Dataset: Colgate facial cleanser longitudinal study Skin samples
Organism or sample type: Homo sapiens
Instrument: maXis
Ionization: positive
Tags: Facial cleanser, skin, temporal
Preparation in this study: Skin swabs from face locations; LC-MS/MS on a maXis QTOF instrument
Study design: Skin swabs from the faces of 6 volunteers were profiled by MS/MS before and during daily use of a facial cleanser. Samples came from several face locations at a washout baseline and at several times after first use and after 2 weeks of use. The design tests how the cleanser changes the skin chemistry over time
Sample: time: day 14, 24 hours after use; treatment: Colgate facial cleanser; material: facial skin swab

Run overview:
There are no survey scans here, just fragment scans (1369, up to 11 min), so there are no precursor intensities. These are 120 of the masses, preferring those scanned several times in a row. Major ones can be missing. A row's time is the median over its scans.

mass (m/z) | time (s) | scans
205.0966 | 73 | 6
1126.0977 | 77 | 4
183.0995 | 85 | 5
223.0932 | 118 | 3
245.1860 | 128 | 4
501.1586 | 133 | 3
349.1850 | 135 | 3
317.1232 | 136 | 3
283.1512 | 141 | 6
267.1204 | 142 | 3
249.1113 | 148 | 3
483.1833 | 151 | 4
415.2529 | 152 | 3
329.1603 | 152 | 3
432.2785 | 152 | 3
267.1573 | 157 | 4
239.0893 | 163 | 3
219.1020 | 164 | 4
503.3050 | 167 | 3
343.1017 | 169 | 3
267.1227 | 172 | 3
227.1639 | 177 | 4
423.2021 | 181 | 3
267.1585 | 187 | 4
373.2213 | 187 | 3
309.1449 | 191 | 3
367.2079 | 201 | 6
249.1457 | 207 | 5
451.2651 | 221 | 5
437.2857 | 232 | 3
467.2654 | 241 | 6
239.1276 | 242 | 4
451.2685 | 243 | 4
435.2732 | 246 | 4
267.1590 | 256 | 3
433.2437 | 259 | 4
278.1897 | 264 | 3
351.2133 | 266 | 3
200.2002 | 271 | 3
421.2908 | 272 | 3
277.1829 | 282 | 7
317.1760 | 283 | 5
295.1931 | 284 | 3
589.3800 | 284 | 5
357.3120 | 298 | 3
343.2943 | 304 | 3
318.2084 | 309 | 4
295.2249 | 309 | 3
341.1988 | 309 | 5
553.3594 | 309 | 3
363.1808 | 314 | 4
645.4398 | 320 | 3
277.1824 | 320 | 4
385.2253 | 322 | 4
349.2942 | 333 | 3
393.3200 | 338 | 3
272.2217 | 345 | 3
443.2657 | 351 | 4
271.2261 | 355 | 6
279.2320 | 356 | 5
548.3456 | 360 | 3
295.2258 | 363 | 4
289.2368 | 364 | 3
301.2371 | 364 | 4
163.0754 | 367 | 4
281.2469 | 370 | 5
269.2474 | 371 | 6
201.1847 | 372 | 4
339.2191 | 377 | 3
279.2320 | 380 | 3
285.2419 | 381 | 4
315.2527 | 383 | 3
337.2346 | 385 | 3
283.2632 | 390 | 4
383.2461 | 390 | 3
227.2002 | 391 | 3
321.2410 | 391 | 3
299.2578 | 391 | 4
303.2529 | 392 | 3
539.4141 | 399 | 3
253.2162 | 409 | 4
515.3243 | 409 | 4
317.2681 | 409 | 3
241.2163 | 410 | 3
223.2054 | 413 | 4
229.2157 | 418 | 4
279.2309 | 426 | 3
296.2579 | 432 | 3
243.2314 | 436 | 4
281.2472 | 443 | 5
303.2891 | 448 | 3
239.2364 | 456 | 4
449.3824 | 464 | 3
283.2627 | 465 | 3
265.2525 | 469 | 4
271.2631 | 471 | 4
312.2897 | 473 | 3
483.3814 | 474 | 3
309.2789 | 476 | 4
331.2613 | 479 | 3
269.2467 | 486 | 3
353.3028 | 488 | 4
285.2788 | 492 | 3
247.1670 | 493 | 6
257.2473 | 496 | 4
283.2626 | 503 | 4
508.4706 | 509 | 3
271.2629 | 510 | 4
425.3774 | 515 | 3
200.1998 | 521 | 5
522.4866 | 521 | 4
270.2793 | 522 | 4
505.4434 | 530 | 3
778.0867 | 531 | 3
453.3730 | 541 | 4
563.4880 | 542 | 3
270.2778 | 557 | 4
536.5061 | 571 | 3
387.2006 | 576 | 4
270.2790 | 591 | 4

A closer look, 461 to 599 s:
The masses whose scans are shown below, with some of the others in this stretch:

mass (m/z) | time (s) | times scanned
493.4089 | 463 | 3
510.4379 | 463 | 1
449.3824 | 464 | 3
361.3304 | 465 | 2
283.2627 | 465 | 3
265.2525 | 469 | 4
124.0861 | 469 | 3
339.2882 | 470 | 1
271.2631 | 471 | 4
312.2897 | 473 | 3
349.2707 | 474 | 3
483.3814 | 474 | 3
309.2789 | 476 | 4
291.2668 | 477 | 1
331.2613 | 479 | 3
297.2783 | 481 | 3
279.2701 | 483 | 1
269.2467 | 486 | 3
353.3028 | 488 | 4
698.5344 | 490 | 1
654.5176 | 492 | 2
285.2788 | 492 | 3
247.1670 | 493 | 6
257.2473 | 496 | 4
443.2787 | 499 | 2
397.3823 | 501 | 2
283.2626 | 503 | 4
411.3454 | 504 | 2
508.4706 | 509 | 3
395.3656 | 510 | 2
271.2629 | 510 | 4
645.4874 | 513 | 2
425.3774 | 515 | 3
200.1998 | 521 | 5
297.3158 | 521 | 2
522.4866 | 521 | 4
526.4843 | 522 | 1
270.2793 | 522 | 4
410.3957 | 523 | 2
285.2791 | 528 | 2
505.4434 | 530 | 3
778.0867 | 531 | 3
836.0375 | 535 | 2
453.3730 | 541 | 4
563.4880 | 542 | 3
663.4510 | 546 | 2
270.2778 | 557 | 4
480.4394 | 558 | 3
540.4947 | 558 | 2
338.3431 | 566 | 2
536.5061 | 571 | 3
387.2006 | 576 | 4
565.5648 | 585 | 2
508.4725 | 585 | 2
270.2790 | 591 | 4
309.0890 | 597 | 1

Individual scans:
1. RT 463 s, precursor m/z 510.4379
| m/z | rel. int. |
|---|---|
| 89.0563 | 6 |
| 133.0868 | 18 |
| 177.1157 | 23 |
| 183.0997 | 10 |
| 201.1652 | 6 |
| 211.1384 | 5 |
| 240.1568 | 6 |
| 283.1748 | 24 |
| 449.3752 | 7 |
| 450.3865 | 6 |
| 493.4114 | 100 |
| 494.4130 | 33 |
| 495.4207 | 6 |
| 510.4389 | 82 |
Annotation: Tentative composition C27H60NO7+. This ion alone may not settle the call. Confidence 0.61.
Assigned peaks:
510.4389 = C27H60NO7+ (precursor)
493.4114 = C27H57O7+ loss of NH3
283.1748 = C12H27O7+

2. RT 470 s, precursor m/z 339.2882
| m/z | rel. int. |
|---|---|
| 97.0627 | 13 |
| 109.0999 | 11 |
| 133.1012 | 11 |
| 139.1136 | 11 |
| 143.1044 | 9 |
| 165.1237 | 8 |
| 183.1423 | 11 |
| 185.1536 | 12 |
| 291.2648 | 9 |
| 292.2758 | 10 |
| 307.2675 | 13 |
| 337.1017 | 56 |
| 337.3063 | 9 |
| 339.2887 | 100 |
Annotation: Tentative composition C21H39O3+. This scan alone may not settle the call.

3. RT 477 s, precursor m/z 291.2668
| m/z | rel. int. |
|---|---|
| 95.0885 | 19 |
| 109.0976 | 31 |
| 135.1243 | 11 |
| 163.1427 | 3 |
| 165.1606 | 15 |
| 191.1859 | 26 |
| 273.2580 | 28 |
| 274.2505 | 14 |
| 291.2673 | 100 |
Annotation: Tentative composition C20H35O+.

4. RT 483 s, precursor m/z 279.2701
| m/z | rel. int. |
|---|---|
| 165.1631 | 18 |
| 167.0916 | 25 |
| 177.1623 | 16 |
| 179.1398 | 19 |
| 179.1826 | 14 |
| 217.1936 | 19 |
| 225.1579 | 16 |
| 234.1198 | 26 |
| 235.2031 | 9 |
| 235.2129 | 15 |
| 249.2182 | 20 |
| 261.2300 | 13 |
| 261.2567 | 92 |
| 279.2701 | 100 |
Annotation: Ranked ion formulas (unconfirmed): C19H35O+ 0.76. If C19H35O+: fragments: 261.2567 C19H33+, 217.1936 C16H25+, 177.1623 C13H21+, 165.1631 C12H21+. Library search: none.

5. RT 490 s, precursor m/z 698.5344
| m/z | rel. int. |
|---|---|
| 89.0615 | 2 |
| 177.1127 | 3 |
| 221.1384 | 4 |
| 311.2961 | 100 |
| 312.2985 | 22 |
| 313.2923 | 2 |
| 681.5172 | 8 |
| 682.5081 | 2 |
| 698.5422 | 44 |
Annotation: Tentatively CCCCCCCCCCCCCCCCCC(=O)OCCOCCOCCOCCOCCOCCOCCOCCOCCO or a related isomer (C36H72O11, [M+NH4]+). Confidence 0.67.
Assigned peaks:
698.5422 = C36H76NO11+ (precursor)
681.5172 = C36H73O11+ loss of NH3
311.2961 = C20H39O2+

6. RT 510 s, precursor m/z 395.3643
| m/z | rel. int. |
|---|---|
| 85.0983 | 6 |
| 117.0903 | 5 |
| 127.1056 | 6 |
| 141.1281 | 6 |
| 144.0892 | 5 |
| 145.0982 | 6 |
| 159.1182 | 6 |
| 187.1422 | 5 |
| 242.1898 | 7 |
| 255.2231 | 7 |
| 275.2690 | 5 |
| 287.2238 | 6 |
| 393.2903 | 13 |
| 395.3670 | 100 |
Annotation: Tentative composition C29H47+. This scan alone may not settle the call.

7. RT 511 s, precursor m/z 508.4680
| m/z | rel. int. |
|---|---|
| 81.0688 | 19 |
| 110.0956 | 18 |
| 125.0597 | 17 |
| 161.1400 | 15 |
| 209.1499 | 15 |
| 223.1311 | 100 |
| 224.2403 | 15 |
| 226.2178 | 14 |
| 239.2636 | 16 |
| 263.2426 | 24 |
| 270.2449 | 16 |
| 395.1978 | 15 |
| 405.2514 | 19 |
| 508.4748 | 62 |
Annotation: Tentatively the lipid Cer 32:1;O3 (C32H63NO4, [M+H-H2O]+). This scan alone may not settle the call. Confidence 0.64.
Assigned peaks:
508.4748 = C32H62NO3+ (precursor)
226.2178 = C14H28NO+
223.1311 = C13H19O3+
125.0597 = C7H9O2+
110.0956 = C7H12N+
81.0688 = C6H9+

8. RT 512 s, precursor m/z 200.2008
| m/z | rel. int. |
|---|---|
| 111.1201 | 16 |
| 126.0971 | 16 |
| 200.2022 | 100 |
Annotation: Composition C12H26NO+; not identified further. This scan alone may not settle the call.

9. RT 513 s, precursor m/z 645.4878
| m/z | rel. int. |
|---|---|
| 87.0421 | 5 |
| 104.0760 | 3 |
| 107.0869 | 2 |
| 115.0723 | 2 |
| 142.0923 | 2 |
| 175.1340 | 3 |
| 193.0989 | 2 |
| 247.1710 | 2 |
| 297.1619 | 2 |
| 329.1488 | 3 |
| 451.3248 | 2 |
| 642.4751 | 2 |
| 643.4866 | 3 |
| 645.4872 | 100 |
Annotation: Tentative composition C34H70NaO9+. This ion alone may not settle the call.

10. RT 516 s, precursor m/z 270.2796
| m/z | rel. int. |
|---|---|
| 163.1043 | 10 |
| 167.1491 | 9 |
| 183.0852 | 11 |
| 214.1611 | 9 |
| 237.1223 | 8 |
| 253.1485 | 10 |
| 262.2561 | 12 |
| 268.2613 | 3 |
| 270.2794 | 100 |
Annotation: Tentative composition C17H36NO+. This scan alone may not settle the call.

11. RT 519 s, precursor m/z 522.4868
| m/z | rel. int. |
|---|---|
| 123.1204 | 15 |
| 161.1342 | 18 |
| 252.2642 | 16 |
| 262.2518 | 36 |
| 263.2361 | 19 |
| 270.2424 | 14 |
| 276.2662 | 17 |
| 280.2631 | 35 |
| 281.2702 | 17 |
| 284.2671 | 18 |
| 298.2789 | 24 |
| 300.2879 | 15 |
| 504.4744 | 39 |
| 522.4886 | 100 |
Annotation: Probably Cer 33:2;O2, C33H63NO3, as [M+H]+.

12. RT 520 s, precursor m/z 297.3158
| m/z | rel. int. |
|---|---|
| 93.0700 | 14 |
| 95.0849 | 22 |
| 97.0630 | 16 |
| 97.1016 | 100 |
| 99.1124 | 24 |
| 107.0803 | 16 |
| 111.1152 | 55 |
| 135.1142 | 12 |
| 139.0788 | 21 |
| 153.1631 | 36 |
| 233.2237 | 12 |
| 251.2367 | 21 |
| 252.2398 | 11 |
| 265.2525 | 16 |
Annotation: Ion C20H41O+, likely [M+H]+ of C20H40O; structure open.

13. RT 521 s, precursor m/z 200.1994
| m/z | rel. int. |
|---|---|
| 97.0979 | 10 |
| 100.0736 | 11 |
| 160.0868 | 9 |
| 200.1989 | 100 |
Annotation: Tentative composition C12H26NO+.

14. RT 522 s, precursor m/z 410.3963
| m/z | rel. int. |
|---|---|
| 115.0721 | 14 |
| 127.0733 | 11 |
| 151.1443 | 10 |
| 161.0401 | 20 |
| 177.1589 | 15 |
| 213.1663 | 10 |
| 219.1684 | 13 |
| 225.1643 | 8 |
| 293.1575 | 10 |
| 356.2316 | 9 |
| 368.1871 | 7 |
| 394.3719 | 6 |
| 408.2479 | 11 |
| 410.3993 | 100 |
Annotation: Tentative composition C26H52NO2+. This scan alone may not settle the call.

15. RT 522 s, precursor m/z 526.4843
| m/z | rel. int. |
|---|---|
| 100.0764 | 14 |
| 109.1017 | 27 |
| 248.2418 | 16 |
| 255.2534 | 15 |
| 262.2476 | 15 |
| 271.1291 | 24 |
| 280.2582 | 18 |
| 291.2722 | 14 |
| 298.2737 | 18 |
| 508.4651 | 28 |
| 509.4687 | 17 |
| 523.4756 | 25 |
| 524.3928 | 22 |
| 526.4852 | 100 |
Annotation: By mass alone: 109.1017 C8H13+, 100.0764 C5H10NO+. No confident formula. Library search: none.

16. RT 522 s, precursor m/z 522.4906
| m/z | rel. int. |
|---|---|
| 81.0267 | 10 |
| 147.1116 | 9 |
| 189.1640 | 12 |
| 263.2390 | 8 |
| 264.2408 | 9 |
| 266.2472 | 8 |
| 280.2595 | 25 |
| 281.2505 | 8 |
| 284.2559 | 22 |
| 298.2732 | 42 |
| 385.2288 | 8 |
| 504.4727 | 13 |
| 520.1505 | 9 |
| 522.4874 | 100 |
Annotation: Composition C33H64NO3+; not identified further. This scan alone may not settle the call.

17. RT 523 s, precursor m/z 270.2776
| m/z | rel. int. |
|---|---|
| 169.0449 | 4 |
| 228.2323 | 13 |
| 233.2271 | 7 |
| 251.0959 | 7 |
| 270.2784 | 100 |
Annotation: Ion C17H36NO+, likely [M+H]+ of C17H35NO; structure open.

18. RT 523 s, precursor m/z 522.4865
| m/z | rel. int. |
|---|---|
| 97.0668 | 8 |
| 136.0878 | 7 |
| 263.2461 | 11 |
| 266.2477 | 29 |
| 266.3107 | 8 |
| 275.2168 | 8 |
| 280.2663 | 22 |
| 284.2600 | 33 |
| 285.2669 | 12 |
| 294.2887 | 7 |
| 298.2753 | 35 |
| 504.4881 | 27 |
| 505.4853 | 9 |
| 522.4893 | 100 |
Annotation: Composition C33H64NO3+; not identified further. This scan alone may not settle the call.

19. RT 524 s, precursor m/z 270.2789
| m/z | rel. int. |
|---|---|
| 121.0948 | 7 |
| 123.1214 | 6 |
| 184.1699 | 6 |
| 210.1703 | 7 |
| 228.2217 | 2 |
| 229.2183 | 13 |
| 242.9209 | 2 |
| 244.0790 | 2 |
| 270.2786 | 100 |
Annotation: Tentative composition C17H36NO+. This scan alone may not settle the call.

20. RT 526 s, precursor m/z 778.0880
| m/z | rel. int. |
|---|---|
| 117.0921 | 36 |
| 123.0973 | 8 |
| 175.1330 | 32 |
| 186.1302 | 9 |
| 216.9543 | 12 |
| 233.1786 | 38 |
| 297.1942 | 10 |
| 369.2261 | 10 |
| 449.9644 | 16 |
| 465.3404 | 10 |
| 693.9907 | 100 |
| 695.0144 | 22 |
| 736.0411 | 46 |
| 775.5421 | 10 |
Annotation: Precursor loses C3H6 to 736.0411. By mass alone: 117.0921 C6H13O2+. No confident formula. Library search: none.

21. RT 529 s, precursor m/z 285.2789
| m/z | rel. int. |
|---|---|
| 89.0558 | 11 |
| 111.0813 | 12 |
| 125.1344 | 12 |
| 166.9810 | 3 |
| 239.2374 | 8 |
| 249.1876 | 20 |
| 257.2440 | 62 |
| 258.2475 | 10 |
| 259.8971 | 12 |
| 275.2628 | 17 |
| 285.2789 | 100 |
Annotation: Composition C18H37O2+; not identified further. This scan alone may not settle the call.

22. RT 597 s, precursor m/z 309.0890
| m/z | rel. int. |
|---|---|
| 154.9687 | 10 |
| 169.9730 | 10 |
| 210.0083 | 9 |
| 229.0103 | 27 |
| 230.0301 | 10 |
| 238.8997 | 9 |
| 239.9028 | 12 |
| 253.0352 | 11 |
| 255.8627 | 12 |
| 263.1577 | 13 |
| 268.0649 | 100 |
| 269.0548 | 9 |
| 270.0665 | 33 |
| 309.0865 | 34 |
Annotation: Tentative composition C17H14ClN4+.

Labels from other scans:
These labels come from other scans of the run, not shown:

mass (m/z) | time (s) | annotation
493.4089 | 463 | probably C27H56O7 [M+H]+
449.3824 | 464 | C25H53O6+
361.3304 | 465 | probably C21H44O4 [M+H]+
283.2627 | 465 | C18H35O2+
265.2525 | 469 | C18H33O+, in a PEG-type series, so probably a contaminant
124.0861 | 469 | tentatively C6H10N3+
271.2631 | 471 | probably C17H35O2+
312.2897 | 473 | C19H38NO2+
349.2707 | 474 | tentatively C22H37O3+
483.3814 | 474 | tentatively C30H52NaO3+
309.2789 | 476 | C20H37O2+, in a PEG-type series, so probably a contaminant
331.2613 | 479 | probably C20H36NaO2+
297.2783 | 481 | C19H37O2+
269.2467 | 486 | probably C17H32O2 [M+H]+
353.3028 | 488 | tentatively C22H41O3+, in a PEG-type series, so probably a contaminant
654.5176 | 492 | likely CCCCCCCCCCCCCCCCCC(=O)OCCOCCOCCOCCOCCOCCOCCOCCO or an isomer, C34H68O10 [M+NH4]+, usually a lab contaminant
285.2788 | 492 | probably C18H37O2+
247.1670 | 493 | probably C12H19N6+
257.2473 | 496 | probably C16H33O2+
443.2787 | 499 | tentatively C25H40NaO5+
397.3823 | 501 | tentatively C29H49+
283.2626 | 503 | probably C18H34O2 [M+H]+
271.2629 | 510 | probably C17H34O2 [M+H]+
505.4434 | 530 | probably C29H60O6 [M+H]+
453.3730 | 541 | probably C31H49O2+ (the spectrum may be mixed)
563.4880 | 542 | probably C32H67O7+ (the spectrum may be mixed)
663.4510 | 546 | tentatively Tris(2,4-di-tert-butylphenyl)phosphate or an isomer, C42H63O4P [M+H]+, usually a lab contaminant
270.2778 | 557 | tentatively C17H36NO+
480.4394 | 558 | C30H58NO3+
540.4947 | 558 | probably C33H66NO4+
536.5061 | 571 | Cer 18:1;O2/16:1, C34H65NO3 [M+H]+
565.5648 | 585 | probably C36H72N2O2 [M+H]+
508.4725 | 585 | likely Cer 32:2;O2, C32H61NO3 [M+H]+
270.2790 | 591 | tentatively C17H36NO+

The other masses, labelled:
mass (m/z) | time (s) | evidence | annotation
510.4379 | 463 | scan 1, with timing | probably [M+NH4]+ of the molecule that gives 493.4089 (C27H56O7)
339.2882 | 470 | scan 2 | tentatively C21H39O3+
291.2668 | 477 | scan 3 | tentatively C20H35O+
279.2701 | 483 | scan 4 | unassigned
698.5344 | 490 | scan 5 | tentatively CCCCCCCCCCCCCCCCCC(=O)OCCOCCOCCOCCOCCOCCOCCOCCOCCO or an isomer, C36H72O11 [M+NH4]+, usually a lab contaminant
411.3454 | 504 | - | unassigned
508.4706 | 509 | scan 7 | tentatively Cer 32:1;O3, C32H63NO4 [M+H-H2O]+
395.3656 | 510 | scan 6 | tentatively C29H47+
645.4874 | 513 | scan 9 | tentatively C34H70NaO9+
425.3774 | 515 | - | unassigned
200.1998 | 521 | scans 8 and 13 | probably C12H26NO+
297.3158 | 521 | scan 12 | probably C20H40O [M+H]+
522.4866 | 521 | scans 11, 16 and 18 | likely Cer 33:2;O2, C33H63NO3 [M+H]+
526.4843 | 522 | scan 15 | unassigned
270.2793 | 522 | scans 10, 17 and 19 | probably C17H35NO [M+H]+
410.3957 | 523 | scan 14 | tentatively C26H52NO2+
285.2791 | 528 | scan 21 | probably C18H37O2+
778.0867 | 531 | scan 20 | unassigned
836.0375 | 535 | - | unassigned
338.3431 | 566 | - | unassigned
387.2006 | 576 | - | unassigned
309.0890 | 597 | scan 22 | tentatively C17H14ClN4+

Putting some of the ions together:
- At 463 s, 2 masses probably come from one molecule, C27H56O7: 493.4089 [M+H]+ and 510.4379 [M+NH4]+.